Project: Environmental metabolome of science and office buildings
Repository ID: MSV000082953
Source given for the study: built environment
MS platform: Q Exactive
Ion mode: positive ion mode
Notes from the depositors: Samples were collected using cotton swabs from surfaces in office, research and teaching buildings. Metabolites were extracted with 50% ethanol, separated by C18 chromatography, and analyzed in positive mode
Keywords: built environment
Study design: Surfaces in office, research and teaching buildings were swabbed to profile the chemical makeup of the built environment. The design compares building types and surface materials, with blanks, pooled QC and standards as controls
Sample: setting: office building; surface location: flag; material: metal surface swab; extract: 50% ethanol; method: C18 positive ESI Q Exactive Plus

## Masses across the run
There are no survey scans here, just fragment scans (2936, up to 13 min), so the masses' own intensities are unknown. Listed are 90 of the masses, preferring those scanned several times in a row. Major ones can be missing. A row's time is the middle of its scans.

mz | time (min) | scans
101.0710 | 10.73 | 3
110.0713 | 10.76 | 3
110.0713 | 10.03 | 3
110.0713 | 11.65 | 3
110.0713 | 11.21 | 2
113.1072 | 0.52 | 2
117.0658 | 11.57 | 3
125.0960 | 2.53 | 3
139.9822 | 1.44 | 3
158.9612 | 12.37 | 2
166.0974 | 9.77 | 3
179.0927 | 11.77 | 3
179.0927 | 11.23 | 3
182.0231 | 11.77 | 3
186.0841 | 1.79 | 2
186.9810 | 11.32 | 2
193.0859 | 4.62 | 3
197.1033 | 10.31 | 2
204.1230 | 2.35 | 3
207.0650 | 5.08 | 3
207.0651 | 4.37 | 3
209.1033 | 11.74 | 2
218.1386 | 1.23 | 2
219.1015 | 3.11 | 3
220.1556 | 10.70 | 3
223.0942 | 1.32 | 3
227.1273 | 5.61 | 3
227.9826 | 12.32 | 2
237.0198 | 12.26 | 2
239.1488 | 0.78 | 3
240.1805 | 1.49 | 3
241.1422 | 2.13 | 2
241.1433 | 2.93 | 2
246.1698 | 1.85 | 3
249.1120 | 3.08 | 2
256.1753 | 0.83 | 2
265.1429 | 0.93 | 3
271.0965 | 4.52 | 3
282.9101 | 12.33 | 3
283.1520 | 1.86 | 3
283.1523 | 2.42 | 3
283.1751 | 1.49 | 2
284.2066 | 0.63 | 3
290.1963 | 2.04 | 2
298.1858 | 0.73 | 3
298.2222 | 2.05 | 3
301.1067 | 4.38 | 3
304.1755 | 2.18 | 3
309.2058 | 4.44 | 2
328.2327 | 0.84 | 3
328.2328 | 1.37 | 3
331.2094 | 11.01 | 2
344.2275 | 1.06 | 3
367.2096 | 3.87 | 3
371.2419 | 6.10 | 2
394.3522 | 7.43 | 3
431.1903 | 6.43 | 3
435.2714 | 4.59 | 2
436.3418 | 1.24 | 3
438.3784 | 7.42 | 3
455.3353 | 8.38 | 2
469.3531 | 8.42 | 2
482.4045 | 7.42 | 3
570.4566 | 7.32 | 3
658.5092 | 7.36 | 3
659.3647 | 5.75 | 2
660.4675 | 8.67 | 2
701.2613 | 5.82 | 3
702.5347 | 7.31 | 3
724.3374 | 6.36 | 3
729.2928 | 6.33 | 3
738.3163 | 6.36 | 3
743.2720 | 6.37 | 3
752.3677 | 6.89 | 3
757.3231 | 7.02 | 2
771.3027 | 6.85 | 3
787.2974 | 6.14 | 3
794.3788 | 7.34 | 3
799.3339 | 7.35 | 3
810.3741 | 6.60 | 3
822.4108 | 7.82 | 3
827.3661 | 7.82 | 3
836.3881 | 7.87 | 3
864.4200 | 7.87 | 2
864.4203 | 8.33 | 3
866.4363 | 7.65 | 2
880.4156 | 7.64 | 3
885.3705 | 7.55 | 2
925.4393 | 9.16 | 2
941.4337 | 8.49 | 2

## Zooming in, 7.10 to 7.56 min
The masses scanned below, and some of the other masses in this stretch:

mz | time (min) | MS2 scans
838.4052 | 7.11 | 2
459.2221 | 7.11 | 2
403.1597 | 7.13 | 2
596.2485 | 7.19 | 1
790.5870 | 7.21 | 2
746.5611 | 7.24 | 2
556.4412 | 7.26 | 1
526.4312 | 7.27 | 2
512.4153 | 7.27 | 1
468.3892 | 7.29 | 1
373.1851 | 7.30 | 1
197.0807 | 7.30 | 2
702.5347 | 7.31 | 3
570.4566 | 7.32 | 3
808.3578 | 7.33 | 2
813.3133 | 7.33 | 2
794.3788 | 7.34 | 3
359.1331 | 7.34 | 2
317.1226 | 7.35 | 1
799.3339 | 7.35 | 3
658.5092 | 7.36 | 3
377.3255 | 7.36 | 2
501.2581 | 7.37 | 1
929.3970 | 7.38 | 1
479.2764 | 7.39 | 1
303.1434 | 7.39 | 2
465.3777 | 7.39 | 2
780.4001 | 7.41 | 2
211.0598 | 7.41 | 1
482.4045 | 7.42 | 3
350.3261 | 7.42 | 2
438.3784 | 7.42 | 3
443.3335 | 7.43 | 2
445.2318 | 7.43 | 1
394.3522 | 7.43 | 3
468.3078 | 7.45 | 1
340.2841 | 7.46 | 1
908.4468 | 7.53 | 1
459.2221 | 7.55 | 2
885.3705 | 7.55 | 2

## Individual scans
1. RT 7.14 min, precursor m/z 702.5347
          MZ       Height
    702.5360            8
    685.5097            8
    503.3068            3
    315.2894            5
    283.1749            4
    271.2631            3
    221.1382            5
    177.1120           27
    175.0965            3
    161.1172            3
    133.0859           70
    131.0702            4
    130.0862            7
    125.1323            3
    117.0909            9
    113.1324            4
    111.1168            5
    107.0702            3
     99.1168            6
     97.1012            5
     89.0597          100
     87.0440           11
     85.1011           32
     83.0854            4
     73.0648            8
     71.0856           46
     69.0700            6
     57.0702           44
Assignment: Likely formula C35H72O12 ([M+NH4]+, ion C35H76NO12+). Confidence 0.95.

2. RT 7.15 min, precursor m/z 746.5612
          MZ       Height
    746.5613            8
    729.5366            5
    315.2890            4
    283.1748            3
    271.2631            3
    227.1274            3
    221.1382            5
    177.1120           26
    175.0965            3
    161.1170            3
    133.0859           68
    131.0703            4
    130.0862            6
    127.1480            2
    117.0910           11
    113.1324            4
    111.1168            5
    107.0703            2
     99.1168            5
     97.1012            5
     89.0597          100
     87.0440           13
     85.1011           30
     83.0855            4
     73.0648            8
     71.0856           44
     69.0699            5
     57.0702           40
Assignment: Likely formula C37H76O13 ([M+NH4]+, ion C37H80NO13+). Confidence 0.97. Class: Organooxygen compounds.

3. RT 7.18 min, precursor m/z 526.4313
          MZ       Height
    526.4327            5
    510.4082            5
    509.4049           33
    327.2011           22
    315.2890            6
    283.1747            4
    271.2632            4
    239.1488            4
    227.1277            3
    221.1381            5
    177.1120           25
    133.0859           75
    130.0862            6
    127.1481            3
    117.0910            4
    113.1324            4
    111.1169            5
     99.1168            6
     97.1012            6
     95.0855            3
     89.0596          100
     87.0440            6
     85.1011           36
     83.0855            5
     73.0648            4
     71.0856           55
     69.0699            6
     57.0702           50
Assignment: Losses from the precursor: NH3 to 509.4049. Tentatively CCCCCCCCCCCCCOCCOCCOCCOCCOCCOCCOCCO or a related isomer (C27H56O8, [M+NH4]+). Confidence 0.67.

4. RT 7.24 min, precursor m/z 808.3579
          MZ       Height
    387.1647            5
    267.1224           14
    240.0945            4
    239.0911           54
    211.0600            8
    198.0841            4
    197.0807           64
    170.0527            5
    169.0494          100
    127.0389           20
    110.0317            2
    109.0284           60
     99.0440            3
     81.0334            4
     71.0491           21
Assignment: Best ion formula, uncertain: C36H58NO19+. Another ion of the same compound would help confirm this. Confidence 0.78.

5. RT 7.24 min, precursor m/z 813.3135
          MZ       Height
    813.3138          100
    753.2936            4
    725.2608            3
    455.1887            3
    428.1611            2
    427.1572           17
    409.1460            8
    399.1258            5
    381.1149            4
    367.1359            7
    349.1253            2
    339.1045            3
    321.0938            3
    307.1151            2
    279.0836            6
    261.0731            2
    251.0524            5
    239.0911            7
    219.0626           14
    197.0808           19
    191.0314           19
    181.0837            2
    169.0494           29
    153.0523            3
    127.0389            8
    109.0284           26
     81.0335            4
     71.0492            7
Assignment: Losses from the precursor: C2H4O2 to 753.2936. Likely formula C36H54O19 ([M+Na]+, ion C36H54NaO19+). Confidence 0.72.
Ranked candidates for C36H54O19 [M+Na]+: Cellulose propionate, CCC(=O)OCC1OC(OC2C(COC(=O)CC)OC(OC(=O)CC)C(OC(=O)CC)C2OC(=O)CC)C(OC(=O)CC)C(OC(=O)CC)C1OC(=O)CC, p=0.21; CCC1OC(OCC2OC(OCC3OC(OC(C)=O)C(OC(C)=O)C(OC(C)=O)C3OC(C)=O)C(OC(C)=O)C(OC(C)=O)C2C)C(OC(C)=O)C(C)C1C, p=0.04; something else, p=0.75

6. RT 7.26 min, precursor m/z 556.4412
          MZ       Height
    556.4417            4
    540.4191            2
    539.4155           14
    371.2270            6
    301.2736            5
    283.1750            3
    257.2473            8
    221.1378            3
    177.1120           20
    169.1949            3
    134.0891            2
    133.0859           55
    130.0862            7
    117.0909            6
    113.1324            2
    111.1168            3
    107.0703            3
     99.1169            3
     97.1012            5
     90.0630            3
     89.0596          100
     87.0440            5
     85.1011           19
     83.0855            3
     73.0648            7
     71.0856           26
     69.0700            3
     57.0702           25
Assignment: Ion formula C28H62NO9+; adduct and structure open. Confidence 1.00.

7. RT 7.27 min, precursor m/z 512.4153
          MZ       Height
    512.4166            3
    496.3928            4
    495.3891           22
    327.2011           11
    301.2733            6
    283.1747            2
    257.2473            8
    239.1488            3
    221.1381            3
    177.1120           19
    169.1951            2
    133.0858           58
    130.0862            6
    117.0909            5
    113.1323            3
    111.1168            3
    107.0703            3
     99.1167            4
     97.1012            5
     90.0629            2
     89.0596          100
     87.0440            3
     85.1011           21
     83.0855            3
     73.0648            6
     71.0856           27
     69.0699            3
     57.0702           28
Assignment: Ion formula C26H58NO8+; adduct and structure open. Confidence 1.00. Class: Organooxygen compounds.

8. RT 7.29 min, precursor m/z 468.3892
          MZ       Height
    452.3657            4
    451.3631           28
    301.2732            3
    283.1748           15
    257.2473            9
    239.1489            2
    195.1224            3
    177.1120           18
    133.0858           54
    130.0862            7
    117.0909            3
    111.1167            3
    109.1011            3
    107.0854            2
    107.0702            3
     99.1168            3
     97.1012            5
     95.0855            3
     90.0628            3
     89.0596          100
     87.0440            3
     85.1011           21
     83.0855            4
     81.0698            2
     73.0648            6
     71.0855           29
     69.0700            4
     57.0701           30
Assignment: Losses from the precursor: NH3 to 451.3631. Tentatively Hexaethylene glycol monododecyl ether, CCCCCCCCCCCCOCCOCCOCCOCCOCCOCCO or a related isomer (C24H50O7, [M+NH4]+). Confidence 0.57.

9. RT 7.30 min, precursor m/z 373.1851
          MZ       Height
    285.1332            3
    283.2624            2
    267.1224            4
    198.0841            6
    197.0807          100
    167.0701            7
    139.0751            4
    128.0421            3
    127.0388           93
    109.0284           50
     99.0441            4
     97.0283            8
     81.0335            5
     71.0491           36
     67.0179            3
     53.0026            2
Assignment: Best ion formula, uncertain: C18H29O8+. Confidence 0.81.

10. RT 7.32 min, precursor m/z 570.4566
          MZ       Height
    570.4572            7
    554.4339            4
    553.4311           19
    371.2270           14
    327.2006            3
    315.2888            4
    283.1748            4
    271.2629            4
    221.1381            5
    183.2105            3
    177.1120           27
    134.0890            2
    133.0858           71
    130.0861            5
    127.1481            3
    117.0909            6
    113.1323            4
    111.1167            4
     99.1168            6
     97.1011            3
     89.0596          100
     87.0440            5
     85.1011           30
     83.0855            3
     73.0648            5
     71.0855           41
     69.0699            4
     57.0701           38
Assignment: Losses from the precursor: NH3 to 553.4311. Tentatively CCCCCCCCCCCCCOCCOCCOCCOCCOCCOCCOCCOCCO or a related isomer (C29H60O9, [M+NH4]+). Confidence 0.52. Class: Organooxygen compounds.
Ranked candidates for C29H60O9 [M+NH4]+: CCCCCCCCCCCCCOCCOCCOCCOCCOCCOCCOCCOCCO, p=0.41; CC(C)CCCCCCCCCCOCCOCCOCCOCCOCCOCCOCCOCCO, p=0.10; something else, p=0.49

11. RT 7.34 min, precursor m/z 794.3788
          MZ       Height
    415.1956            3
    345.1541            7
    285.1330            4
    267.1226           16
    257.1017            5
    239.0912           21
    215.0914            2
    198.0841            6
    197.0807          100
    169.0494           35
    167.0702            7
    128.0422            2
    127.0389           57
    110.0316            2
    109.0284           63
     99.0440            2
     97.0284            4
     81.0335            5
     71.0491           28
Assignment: Tentatively CC(=O)OCC1OC(OC2(COC(C)=O)OC(COC(=O)C(C)C)C(OC(=O)C(C)C)C2OC(=O)C(C)C)C(O)C(OC(=O)C(C)C)C1OC(=O)C(C)C or a related isomer (C36H56O18, [M+NH4]+). Another ion of the same compound would help confirm this. Confidence 0.51.

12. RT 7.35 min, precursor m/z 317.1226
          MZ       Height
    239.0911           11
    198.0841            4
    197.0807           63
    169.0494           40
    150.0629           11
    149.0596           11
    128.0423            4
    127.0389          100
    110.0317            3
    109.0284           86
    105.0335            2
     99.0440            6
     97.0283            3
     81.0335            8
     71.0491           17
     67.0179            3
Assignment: Ion formula C14H21O8+; adduct and structure open. Confidence 0.94.

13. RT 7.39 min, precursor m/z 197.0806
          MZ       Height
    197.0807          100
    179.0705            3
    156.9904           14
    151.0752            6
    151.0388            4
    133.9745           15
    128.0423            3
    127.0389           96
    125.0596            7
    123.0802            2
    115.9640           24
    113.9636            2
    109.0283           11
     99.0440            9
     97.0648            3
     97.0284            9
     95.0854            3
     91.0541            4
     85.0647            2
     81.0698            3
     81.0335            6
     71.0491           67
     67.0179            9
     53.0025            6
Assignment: Ion formula C10H13O4+; adduct and structure open. May be an in-source fragment. Confidence 1.00.

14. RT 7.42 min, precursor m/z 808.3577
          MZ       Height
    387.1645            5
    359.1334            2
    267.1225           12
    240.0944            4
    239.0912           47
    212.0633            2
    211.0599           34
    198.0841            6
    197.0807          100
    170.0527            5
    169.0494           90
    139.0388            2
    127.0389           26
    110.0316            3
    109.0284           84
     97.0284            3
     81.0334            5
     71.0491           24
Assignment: Elutes with scan 5, and together they fit one molecule, C36H54O19, as [M+Na]+ there and [M+NH4]+ here. So this ion is probably C36H58NO19+.

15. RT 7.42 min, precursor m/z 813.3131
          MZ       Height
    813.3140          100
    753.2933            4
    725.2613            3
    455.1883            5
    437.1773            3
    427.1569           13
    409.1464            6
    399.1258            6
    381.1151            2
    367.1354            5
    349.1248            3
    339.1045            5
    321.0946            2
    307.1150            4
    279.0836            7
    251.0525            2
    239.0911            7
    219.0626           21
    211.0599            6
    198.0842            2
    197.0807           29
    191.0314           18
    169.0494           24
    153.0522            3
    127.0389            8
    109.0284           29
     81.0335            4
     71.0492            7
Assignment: Losses from the precursor: C2H4O2 to 753.2933. Likely formula C36H54O19 ([M+Na]+, ion C36H54NaO19+). Confidence 0.89.

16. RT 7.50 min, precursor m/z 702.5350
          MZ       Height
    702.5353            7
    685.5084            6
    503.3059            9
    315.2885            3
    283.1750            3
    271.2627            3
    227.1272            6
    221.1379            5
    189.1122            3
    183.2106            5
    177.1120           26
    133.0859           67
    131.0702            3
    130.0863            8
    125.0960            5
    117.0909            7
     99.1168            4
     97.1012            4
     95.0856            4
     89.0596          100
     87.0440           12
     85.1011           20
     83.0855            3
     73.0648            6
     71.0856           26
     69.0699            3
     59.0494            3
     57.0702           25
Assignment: Likely formula C35H72O12 ([M+NH4]+, ion C35H76NO12+). Confidence 0.94.

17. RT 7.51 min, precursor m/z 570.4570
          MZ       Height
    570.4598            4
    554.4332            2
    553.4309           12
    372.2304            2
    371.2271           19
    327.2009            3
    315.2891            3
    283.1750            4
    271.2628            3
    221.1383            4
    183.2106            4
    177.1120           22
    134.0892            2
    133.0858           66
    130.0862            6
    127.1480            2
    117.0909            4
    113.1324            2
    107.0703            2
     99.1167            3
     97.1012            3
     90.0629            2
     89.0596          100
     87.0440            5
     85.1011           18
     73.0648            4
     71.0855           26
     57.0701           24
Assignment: Ion formula C29H64NO9+; adduct and structure open. Confidence 1.00. Class: Organooxygen compounds.

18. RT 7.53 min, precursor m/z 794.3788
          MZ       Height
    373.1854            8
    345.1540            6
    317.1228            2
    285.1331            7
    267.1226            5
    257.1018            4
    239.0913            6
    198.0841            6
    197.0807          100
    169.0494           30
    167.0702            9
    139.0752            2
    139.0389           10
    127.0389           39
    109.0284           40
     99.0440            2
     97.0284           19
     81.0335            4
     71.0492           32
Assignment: Tentatively CC(=O)OCC1OC(OC2(COC(C)=O)OC(COC(=O)C(C)C)C(OC(=O)C(C)C)C2OC(=O)C(C)C)C(O)C(OC(=O)C(C)C)C1OC(=O)C(C)C or a related isomer (C36H56O18, [M+NH4]+). Another ion of the same compound would help confirm this. Confidence 0.51.

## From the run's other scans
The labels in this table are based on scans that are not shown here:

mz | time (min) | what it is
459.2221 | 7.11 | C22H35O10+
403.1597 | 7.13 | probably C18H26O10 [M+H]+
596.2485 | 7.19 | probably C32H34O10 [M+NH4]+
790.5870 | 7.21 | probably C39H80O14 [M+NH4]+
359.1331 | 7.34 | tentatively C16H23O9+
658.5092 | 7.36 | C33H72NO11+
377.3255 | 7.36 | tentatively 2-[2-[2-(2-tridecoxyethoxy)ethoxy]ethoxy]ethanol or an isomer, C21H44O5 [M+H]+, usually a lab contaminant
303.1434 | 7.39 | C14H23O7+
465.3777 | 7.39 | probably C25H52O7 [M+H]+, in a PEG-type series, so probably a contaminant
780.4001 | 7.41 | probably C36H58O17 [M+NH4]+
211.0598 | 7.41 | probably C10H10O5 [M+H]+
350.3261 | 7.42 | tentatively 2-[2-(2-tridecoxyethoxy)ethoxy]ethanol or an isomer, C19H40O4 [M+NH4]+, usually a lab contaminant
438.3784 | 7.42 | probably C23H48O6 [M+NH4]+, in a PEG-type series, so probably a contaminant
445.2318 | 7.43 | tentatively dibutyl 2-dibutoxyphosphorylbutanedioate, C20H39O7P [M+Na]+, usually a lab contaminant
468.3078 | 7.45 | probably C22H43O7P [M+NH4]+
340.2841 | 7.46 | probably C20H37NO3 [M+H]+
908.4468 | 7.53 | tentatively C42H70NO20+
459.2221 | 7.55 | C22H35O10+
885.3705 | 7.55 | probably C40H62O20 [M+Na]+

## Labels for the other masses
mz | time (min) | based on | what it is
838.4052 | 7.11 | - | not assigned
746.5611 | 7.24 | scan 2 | probably C37H76O13 [M+NH4]+
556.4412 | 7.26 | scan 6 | C28H62NO9+
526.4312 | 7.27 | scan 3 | tentatively CCCCCCCCCCCCCOCCOCCOCCOCCOCCOCCOCCO or an isomer, C27H56O8 [M+NH4]+, usually a lab contaminant
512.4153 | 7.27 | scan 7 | C26H58NO8+, in a PEG-type series, so probably a contaminant
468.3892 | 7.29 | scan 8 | tentatively Hexaethylene glycol monododecyl ether or an isomer, C24H50O7 [M+NH4]+, usually a lab contaminant
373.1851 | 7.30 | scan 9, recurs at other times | tentatively C18H29O8+ (perhaps background, or a peak's tail)
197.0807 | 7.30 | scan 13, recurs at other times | C10H13O4+ (perhaps background, or a peak's tail)
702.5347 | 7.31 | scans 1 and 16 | probably C35H72O12 [M+NH4]+
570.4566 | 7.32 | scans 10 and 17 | tentatively CCCCCCCCCCCCCOCCOCCOCCOCCOCCOCCOCCOCCO or an isomer, C29H60O9 [M+NH4]+, usually a lab contaminant
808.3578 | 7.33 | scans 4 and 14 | probably C36H54O19 [M+NH4]+
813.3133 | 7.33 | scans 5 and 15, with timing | probably [M+Na]+ of the molecule that gives 808.3578 (C36H54O19)
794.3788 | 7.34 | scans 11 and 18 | tentatively CC(=O)OCC1OC(OC2(COC(C)=O)OC(COC(=O)C(C)C)C(OC(=O)C(C)C)C2OC(=O)C(C)C)C(O)C(OC(=O)C(C)C)C1OC(=O)C(C)C or an isomer, C36H56O18 [M+NH4]+
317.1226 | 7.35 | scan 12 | C14H21O8+
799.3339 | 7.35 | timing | probably [M+Na]+ of the molecule that gives 794.3788 (C36H56O18)
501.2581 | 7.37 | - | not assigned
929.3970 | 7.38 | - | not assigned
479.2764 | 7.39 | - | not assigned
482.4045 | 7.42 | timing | probably [M+NH4]+ of the molecule that gives 465.3777 (C25H52O7), in a PEG-type series, so probably a contaminant
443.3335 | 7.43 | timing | probably [M+Na]+ of the molecule that gives 438.3784 (C23H48O6), in a PEG-type series, so probably a contaminant
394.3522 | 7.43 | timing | probably [M+NH4]+ of the molecule that gives 377.3255 (C21H44O5), usually a lab contaminant

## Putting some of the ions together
- At 7.33 min, 2 masses probably come from one molecule, C36H54O19: 808.3578 [M+NH4]+ and 813.3133 [M+Na]+.
- At 7.34 min, 2 masses probably come from one molecule, tentatively CC(=O)OCC1OC(OC2(COC(C)=O)OC(COC(=O)C(C)C)C(OC(=O)C(C)C)C2OC(=O)C(C)C)C(O)C(OC(=O)C(C)C)C1OC(=O)C(C)C or an isomer (C36H56O18): 794.3788 [M+NH4]+ and 799.3339 [M+Na]+.
- At 7.36 min, 2 masses probably come from one molecule, tentatively 2-[2-[2-(2-tridecoxyethoxy)ethoxy]ethoxy]ethanol or an isomer (C21H44O5), usually a lab contaminant: 377.3255 [M+H]+ and 394.3522 [M+NH4]+.
- At 7.39 min, 2 masses probably come from one molecule, C25H52O7, in a PEG-type series, so probably a contaminant: 465.3777 [M+H]+ and 482.4045 [M+NH4]+.
- At 7.42 min, 2 masses probably come from one molecule, C23H48O6, in a PEG-type series, so probably a contaminant: 438.3784 [M+NH4]+ and 443.3335 [M+Na]+.